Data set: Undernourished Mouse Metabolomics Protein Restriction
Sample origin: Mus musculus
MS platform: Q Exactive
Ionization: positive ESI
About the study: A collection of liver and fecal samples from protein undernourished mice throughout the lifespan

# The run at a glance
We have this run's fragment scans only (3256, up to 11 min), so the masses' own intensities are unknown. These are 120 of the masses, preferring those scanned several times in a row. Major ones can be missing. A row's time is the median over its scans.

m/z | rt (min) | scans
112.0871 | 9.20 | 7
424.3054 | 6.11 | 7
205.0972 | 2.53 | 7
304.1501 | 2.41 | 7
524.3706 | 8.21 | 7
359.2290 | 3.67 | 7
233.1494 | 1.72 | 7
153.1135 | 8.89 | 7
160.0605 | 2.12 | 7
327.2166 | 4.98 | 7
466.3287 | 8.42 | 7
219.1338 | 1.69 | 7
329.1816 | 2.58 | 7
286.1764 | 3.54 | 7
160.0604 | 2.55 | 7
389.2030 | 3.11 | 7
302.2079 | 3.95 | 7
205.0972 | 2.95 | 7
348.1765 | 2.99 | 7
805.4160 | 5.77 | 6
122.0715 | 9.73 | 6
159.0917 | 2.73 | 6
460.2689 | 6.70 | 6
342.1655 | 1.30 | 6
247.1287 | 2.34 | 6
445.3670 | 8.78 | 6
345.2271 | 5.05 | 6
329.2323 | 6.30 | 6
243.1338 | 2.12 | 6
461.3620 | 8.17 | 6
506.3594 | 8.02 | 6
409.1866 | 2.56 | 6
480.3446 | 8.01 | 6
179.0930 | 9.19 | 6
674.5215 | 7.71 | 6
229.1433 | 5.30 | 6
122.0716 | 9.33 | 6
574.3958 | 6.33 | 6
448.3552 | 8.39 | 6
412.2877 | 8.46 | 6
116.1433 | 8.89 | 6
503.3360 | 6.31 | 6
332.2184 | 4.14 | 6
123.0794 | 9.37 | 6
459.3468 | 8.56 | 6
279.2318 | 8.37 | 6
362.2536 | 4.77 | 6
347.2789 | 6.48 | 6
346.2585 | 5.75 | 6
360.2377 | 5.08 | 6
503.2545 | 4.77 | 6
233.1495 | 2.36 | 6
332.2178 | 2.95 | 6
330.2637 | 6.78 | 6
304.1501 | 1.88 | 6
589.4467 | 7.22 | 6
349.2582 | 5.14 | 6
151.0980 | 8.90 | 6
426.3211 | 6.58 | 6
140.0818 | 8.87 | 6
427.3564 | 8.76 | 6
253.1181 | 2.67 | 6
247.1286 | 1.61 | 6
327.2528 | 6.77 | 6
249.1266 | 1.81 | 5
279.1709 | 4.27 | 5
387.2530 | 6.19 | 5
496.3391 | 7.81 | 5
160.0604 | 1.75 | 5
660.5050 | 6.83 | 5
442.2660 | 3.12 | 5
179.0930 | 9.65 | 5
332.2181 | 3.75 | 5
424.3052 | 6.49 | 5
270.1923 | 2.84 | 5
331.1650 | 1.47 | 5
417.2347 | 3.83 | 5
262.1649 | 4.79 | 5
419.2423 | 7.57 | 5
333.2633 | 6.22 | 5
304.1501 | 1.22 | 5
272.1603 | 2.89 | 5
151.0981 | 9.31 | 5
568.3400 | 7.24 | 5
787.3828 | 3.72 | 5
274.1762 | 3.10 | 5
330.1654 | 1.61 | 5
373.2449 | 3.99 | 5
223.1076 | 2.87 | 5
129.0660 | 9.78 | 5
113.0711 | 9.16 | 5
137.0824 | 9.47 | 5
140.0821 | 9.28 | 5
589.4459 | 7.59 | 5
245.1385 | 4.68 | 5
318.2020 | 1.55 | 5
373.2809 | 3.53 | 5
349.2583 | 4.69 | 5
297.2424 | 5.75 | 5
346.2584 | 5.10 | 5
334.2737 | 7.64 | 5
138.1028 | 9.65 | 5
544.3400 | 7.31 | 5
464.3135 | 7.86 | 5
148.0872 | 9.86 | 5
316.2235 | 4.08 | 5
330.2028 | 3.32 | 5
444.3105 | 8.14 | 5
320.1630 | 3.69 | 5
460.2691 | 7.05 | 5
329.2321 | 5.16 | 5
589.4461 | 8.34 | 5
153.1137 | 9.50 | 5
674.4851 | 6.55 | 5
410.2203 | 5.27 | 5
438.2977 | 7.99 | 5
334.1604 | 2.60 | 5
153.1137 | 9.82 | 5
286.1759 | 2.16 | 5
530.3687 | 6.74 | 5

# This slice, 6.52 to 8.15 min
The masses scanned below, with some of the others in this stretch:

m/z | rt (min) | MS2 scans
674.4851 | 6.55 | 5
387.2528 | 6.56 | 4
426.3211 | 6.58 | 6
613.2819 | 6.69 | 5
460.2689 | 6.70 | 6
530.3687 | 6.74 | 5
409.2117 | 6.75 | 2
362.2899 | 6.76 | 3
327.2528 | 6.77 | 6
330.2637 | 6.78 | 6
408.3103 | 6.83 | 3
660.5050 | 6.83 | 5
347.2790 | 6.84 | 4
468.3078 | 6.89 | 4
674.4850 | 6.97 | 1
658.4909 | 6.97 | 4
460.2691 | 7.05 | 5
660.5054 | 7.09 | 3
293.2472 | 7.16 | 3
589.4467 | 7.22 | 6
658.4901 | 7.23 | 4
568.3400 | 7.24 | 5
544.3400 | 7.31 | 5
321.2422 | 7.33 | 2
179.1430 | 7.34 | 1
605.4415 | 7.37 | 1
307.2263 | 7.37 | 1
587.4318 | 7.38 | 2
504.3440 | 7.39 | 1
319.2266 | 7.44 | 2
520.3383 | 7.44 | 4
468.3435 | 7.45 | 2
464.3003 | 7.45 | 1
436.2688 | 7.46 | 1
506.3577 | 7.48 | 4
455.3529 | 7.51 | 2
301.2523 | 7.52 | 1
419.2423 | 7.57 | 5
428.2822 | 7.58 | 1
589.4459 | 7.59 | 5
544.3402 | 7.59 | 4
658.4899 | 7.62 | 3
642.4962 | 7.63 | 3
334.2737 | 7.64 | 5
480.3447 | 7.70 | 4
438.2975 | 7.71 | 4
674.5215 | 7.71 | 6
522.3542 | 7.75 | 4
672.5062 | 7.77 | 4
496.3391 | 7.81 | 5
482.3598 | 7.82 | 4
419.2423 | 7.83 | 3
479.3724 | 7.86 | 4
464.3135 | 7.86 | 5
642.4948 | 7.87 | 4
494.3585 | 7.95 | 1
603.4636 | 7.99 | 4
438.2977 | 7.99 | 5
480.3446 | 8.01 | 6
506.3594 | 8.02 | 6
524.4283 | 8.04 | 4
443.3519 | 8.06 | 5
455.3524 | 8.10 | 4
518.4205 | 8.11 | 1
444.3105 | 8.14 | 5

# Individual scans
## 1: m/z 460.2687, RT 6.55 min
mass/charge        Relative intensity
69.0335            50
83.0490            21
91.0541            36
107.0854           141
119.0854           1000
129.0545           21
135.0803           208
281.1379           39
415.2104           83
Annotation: Tentative composition C26H38NO6+. This scan alone may not settle the call. Confidence 0.70.
Assigned peaks:
- m/z 415.2104 C24H31O6+ (C2H7N lost)
- m/z 135.0803 C9H11O+
- m/z 119.0854 C9H11+
- m/z 107.0854 C8H11+
- m/z 69.0335 C4H5O+

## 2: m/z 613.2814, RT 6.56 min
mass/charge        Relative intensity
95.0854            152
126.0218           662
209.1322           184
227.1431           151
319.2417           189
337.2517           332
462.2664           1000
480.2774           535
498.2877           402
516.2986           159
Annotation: The ion is C26H49N2O10S2+. Confidence 0.97. Class: Steroids and steroid derivatives.
Assigned peaks:
- m/z 516.2986 C26H46NO7S+ (H3NO3S lost)
- m/z 227.1431 C16H19O+
- m/z 126.0218 C2H8NO3S+
- m/z 95.0854 C7H11+

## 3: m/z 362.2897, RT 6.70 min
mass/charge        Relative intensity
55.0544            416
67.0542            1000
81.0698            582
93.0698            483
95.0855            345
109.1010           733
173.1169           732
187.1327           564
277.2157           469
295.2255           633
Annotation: C19H40NO5+; most likely C19H36O5 as [M+NH4]+. No structure assigned. Confidence 0.98. Class: Fatty Acyls.
Assigned peaks:
- m/z 295.2255 C18H31O3+
- m/z 277.2157 C18H29O2+
- m/z 187.1327 C10H19O3+
- m/z 173.1169 C9H17O3+
- m/z 109.1010 C8H13+
- m/z 95.0855 C7H11+
- m/z 93.0698 C7H9+
- m/z 81.0698 C6H9+
- m/z 67.0542 C5H7+
- m/z 55.0544 C4H7+

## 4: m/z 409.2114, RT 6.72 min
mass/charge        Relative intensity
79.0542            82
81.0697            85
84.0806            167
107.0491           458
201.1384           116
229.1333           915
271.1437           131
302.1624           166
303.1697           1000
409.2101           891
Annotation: Tentative composition C24H29N2O4+. Confidence 0.65.
Assigned peaks:
- m/z 409.2101 C24H29N2O4+ (precursor)
- m/z 303.1697 C17H23N2O3+
- m/z 302.1624 C17H22N2O3+•
- m/z 271.1437 C16H19N2O2+
- m/z 229.1333 C14H17N2O+
- m/z 201.1384 C13H17N2+
- m/z 107.0491 C7H7O+
- m/z 84.0806 C5H10N+
- m/z 81.0697 C6H9+
- m/z 79.0542 C6H7+

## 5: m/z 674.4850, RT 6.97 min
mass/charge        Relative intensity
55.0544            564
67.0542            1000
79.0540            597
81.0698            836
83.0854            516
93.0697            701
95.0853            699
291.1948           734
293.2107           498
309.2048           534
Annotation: Low-mass fragments fit 95.0853 C7H11+, 93.0697 C7H9+, 83.0854 C6H11+, 81.0698 C6H9+, 79.0540 C6H7+, 67.0542 C5H7+, 55.0544 C4H7+. Formula candidates: C36H68NO10+ 0.22.

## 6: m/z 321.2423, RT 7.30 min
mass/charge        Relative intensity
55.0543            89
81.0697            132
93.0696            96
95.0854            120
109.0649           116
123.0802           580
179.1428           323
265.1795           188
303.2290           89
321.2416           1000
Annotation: Level 3: related to FA 18:4, with +C2H4O (+44.0262 Da). Formula C20H32O3, [M+H]+. The link is tentative.
Assigned peaks:
- m/z 321.2416 C20H33O3+ (precursor)
- m/z 179.1428 C12H19O+
- m/z 123.0802 C8H11O+
- m/z 109.0649 C7H9O+
- m/z 95.0854 C7H11+
- m/z 93.0696 C7H9+
- m/z 81.0697 C6H9+
- m/z 55.0543 C4H7+

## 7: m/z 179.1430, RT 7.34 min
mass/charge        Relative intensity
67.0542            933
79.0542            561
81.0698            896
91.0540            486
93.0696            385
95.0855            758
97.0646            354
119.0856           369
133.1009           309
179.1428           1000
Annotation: The ion is C12H19O+. Confidence 1.00.
Assigned peaks:
- m/z 179.1428 C12H19O+ (precursor)
- m/z 133.1009 C10H13+ (C2H6O lost)
- m/z 119.0856 C9H11+ (C3H8O lost)
- m/z 97.0646 C6H9O+ (C6H10 lost)
- m/z 95.0855 C7H11+ (C5H8O lost)
- m/z 93.0696 C7H9+ (C5H10O lost)
- m/z 91.0540 C7H7+ (C5H12O lost)
- m/z 81.0698 C6H9+ (C6H10O lost)
- m/z 79.0542 C6H7+
- m/z 67.0542 C5H7+

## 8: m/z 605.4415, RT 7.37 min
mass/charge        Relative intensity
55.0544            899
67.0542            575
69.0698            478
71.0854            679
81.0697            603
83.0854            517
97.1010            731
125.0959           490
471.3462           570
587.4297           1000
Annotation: Tentative composition C36H61O7+. Confidence 0.54.
Assigned peaks:
- m/z 587.4297 C36H59O6+ (H2O lost)
- m/z 471.3462 C30H47O4+
- m/z 125.0959 C8H13O+
- m/z 97.1010 C7H13+
- m/z 83.0854 C6H11+
- m/z 81.0697 C6H9+
- m/z 71.0854 C5H11+
- m/z 69.0698 C5H9+
- m/z 67.0542 C5H7+
- m/z 55.0544 C4H7+

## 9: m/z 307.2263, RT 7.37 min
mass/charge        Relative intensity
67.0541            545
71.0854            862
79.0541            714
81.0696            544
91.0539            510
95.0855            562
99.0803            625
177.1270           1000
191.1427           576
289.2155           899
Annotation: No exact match. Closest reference: FA 18:3;O ([M+H]+ 295.2268), shifted by +12.0000 (+C). Ion C19H31O3+, neutral C19H30O3. The link is tentative.
Assigned peaks:
- m/z 289.2155 C19H29O2+ (H2O lost)
- m/z 191.1427 C13H19O+
- m/z 177.1270 C12H17O+
- m/z 99.0803 C6H11O+
- m/z 95.0855 C7H11+
- m/z 91.0539 C7H7+
- m/z 81.0696 C6H9+
- m/z 79.0541 C6H7+
- m/z 71.0854 C5H11+
- m/z 67.0541 C5H7+

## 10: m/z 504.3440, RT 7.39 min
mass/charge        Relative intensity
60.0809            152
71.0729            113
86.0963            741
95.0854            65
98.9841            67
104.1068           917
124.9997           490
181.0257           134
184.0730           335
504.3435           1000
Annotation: C26H51NO6P+; most likely C26H50NO6P as [M+H]+. No structure assigned. Confidence 0.92.
Assigned peaks:
- m/z 504.3435 C26H51NO6P+ (precursor)
- m/z 184.0730 C5H15NO4P+
- m/z 181.0257 C5H10O5P+
- m/z 124.9997 C2H6O4P+
- m/z 104.1068 C5H14NO+
- m/z 98.9841 H4O4P+
- m/z 95.0854 C7H11+
- m/z 86.0963 C5H12N+
- m/z 60.0809 C3H10N+

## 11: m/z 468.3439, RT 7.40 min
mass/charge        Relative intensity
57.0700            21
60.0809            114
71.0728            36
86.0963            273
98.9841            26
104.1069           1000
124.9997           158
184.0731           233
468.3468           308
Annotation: The ion is C23H51NO6P+. Confidence 1.00. Class: Glycerophospholipids. May be an in-source fragment.
Assigned peaks:
- m/z 468.3468 C23H51NO6P+ (precursor)
- m/z 184.0731 C5H15NO4P+
- m/z 124.9997 C2H6O4P+
- m/z 104.1069 C5H14NO+
- m/z 86.0963 C5H12N+
- m/z 60.0809 C3H10N+

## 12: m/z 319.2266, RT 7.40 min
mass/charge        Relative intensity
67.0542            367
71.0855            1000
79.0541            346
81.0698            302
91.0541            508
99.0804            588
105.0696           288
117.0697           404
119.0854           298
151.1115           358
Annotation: The ion is C20H31O3+. Confidence 1.00.
Assigned peaks:
- m/z 151.1115 C10H15O+
- m/z 119.0854 C9H11+
- m/z 117.0697 C9H9+
- m/z 105.0696 C8H9+
- m/z 99.0804 C6H11O+
- m/z 91.0541 C7H7+
- m/z 81.0698 C6H9+
- m/z 79.0541 C6H7+
- m/z 71.0855 C5H11+
- m/z 67.0542 C5H7+

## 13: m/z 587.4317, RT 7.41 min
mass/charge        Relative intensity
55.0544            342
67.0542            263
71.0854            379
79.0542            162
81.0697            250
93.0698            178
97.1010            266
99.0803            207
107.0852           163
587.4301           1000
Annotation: Formula candidates: C36H59O6+ 0.81; C37H55N4O2+ 0.11. If C36H59O6+: fragments: 107.0852 C8H11+, 99.0803 C6H11O+, 97.1010 C7H13+, 93.0698 C7H9+, 81.0697 C6H9+, 79.0542 C6H7+, 71.0854 C5H11+, 67.0542 C5H7+, 55.0544 C4H7+.

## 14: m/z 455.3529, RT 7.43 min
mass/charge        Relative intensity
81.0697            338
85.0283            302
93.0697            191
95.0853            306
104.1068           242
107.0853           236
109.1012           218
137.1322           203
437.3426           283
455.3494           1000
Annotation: Mass differences fit H2O to 437.3426. Low-mass fragments fit 137.1322 C10H17+, 109.1012 C8H13+, 107.0853 C8H11+, 104.1068 C5H14NO+, 95.0853 C7H11+, 93.0697 C7H9+, 85.0283 C4H5O2+, 81.0697 C6H9+. Commonly read as 104.1068 (choline), though other structures fit.

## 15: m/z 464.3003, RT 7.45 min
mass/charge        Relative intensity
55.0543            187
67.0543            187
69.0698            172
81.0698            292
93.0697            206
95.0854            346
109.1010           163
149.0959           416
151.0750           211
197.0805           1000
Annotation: Tentative composition C26H42NO6+. Confidence 0.89.
Assigned peaks:
- m/z 197.0805 C10H13O4+
- m/z 151.0750 C9H11O2+
- m/z 149.0959 C10H13O+
- m/z 109.1010 C8H13+
- m/z 95.0854 C7H11+
- m/z 93.0697 C7H9+
- m/z 81.0698 C6H9+
- m/z 69.0698 C5H9+
- m/z 67.0543 C5H7+
- m/z 55.0543 C4H7+

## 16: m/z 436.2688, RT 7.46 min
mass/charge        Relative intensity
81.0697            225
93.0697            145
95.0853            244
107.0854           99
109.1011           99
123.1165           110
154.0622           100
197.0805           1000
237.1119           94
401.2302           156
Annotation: C24H38NO6+; most likely C24H34O6 as [M+NH4]+. No structure assigned. Confidence 0.98. Class: Prenol lipids.
Assigned peaks:
- m/z 237.1119 C13H17O4+
- m/z 197.0805 C10H13O4+
- m/z 154.0622 C8H10O3+•
- m/z 123.1165 C9H15+
- m/z 109.1011 C8H13+
- m/z 107.0854 C8H11+
- m/z 95.0853 C7H11+
- m/z 93.0697 C7H9+
- m/z 81.0697 C6H9+

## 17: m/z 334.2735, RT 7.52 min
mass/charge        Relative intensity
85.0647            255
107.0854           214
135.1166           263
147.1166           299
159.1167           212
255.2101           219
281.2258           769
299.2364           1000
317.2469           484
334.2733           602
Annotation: The ion is C21H36NO2+. Confidence 1.00.
Assigned peaks:
- m/z 334.2733 C21H36NO2+ (precursor)
- m/z 317.2469 C21H33O2+ (NH3 lost)
- m/z 299.2364 C21H31O+ (H2O + NH3 lost)
- m/z 281.2258 C21H29+ (2 H2O + NH3 lost)
- m/z 255.2101 C19H27+
- m/z 159.1167 C12H15+
- m/z 147.1166 C11H15+
- m/z 135.1166 C10H15+
- m/z 107.0854 C8H11+
- m/z 85.0647 C5H9O+

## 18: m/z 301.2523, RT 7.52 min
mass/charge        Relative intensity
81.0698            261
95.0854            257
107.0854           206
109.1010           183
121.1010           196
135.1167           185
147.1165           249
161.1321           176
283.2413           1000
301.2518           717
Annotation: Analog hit: Androsterone | CC12CCC3C(CCC4CC(O)CCC43C)C1CCC2=O | [M+H-H2O]+ | delta +28.0313 | +C2H4. Ion formula C21H33O+. The formula is firmer than the structure.
Assigned peaks:
- m/z 301.2518 C21H33O+ (precursor)
- m/z 283.2413 C21H31+ (H2O lost)
- m/z 161.1321 C12H17+
- m/z 147.1165 C11H15+
- m/z 135.1167 C10H15+
- m/z 121.1010 C9H13+
- m/z 109.1010 C8H13+
- m/z 107.0854 C8H11+
- m/z 95.0854 C7H11+
- m/z 81.0698 C6H9+

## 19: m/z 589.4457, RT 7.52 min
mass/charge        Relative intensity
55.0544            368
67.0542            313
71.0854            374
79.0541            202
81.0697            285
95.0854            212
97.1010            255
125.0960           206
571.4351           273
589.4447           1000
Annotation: The ion is C36H61O6+. Confidence 0.97.
Assigned peaks:
- m/z 589.4447 C36H61O6+ (precursor)
- m/z 571.4351 C36H59O5+ (H2O lost)
- m/z 125.0960 C8H13O+
- m/z 97.1010 C7H13+
- m/z 95.0854 C7H11+
- m/z 81.0697 C6H9+
- m/z 79.0541 C6H7+
- m/z 71.0854 C5H11+
- m/z 67.0542 C5H7+
- m/z 55.0544 C4H7+

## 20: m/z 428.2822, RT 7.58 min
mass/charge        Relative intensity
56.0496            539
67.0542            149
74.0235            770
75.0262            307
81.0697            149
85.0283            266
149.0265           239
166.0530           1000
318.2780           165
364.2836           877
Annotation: C23H42NO4S+; most likely C23H41NO4S as [M+H]+. No structure assigned. Confidence 0.96. Class: Carboxylic acids and derivatives.
Assigned peaks:
- m/z 364.2836 C22H38NO3+ (CH4OS lost)
- m/z 318.2780 C21H36NO+
- m/z 166.0530 C5H12NO3S+
- m/z 149.0265 C5H9O3S+
- m/z 85.0283 C4H5O2+
- m/z 81.0697 C6H9+
- m/z 74.0235 C2H4NO2+
- m/z 67.0542 C5H7+
- m/z 56.0496 C3H6N+

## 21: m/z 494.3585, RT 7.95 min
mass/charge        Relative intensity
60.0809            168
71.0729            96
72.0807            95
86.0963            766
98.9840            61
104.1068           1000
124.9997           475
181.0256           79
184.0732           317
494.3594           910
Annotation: [M+H]+ of LPC O-17:1, C25H52NO6P. Confidence 0.96.
Assigned peaks:
- m/z 494.3594 C25H53NO6P+ (precursor)
- m/z 184.0732 C5H15NO4P+
- m/z 181.0256 C5H10O5P+
- m/z 124.9997 C2H6O4P+
- m/z 104.1068 C5H14NO+
- m/z 98.9840 H4O4P+
- m/z 86.0963 C5H12N+
- m/z 72.0807 C4H10N+
- m/z 60.0809 C3H10N+

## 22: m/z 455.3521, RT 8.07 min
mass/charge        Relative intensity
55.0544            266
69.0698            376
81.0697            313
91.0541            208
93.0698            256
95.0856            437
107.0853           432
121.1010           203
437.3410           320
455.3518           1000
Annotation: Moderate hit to 3-Hydroxy-11-ursen-28,13-olide, CC1CCC23CCC4(C)C5(C)CCC6C(C)(C)C(O)CCC6(C)C5C=CC4(OC2=O)C3C1C; C30H46O3 as [M+H]+. The formula is firmer than the structure. Alternative with the same formula: CC(=CCCC(C)C1CCC2(C)C3=CCC4C(C)(C)C(=O)CCC4(C)C3CCC12C)C(=O)O.
Assigned peaks:
- m/z 455.3518 C30H47O3+ (precursor)
- m/z 121.1010 C9H13+
- m/z 107.0853 C8H11+
- m/z 95.0856 C7H11+
- m/z 93.0698 C7H9+
- m/z 91.0541 C7H7+
- m/z 81.0697 C6H9+
- m/z 69.0698 C5H9+
- m/z 55.0544 C4H7+

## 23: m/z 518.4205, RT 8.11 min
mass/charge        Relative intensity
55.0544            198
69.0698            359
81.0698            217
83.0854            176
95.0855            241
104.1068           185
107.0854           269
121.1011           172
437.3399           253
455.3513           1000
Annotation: Tentative composition C32H56NO4+. Confidence 0.69.
Assigned peaks:
- m/z 455.3513 C30H47O3+
- m/z 437.3399 C30H45O2+
- m/z 121.1011 C9H13+
- m/z 107.0854 C8H11+
- m/z 95.0855 C7H11+
- m/z 83.0854 C6H11+
- m/z 81.0698 C6H9+
- m/z 69.0698 C5H9+
- m/z 55.0544 C4H7+

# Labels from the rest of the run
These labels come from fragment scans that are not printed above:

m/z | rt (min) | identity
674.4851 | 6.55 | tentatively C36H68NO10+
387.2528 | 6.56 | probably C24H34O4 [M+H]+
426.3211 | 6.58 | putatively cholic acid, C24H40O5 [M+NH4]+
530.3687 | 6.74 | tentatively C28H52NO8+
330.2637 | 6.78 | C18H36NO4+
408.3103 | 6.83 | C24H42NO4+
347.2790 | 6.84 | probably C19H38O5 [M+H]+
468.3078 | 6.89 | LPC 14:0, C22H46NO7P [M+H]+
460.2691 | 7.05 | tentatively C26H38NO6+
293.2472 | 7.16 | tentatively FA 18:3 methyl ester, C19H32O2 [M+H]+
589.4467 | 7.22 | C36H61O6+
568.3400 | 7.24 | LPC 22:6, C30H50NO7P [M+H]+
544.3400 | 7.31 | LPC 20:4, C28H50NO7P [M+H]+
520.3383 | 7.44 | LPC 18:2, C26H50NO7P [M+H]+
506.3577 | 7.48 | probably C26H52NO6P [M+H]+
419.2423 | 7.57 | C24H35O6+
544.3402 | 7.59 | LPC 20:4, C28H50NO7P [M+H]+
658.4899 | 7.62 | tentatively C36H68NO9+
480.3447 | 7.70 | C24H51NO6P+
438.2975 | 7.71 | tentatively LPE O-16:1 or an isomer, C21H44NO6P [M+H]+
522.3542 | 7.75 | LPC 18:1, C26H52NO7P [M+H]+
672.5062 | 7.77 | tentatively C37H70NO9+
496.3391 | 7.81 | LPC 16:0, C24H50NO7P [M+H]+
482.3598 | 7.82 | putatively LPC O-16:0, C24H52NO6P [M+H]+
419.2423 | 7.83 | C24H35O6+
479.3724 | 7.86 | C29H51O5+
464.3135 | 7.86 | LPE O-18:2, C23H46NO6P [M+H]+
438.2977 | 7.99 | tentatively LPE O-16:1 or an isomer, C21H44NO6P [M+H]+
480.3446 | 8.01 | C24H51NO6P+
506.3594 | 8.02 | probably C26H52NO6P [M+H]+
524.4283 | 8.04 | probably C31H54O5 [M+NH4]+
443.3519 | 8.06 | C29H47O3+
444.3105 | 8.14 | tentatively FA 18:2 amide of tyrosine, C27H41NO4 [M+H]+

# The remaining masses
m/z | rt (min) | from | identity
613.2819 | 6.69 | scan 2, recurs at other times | C26H49N2O10S2+ (perhaps background, or a peak's tail)
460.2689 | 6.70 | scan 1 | tentatively C26H38NO6+
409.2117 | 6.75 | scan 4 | tentatively C24H29N2O4+
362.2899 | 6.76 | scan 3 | probably C19H36O5 [M+NH4]+
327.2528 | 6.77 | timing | probably [M+H-H2O]+ of the molecule that gives 362.2899 (C19H36O5)
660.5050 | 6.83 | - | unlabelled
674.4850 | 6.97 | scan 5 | unlabelled
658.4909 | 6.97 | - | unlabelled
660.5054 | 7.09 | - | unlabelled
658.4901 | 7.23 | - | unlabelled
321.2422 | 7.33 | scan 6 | probably C20H32O3 [M+H]+
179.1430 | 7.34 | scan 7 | C12H19O+
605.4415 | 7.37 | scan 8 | tentatively C36H61O7+
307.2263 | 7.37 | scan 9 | probably C19H30O3 [M+H]+
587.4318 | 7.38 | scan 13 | unlabelled
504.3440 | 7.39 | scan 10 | probably C26H50NO6P [M+H]+
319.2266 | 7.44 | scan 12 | C20H31O3+
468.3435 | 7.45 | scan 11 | C23H51NO6P+
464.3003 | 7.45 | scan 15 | tentatively C26H42NO6+
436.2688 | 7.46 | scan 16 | probably C24H34O6 [M+NH4]+
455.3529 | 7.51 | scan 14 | unlabelled
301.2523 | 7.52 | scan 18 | C21H33O+
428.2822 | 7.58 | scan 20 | probably C23H41NO4S [M+H]+
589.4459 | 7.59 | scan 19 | C36H61O6+
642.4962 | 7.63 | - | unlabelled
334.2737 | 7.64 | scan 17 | C21H36NO2+
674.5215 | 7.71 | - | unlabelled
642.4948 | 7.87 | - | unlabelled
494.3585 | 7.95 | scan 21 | LPC O-17:1, C25H52NO6P [M+H]+
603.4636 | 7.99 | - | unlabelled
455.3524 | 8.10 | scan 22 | tentatively 3-Hydroxy-11-ursen-28,13-olide or an isomer, C30H46O3 [M+H]+
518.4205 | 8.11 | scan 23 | tentatively C32H56NO4+

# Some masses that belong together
- At 6.76 min, 2 masses probably come from one molecule, C19H36O5: 362.2899 [M+NH4]+ and 327.2528 [M+H-H2O]+.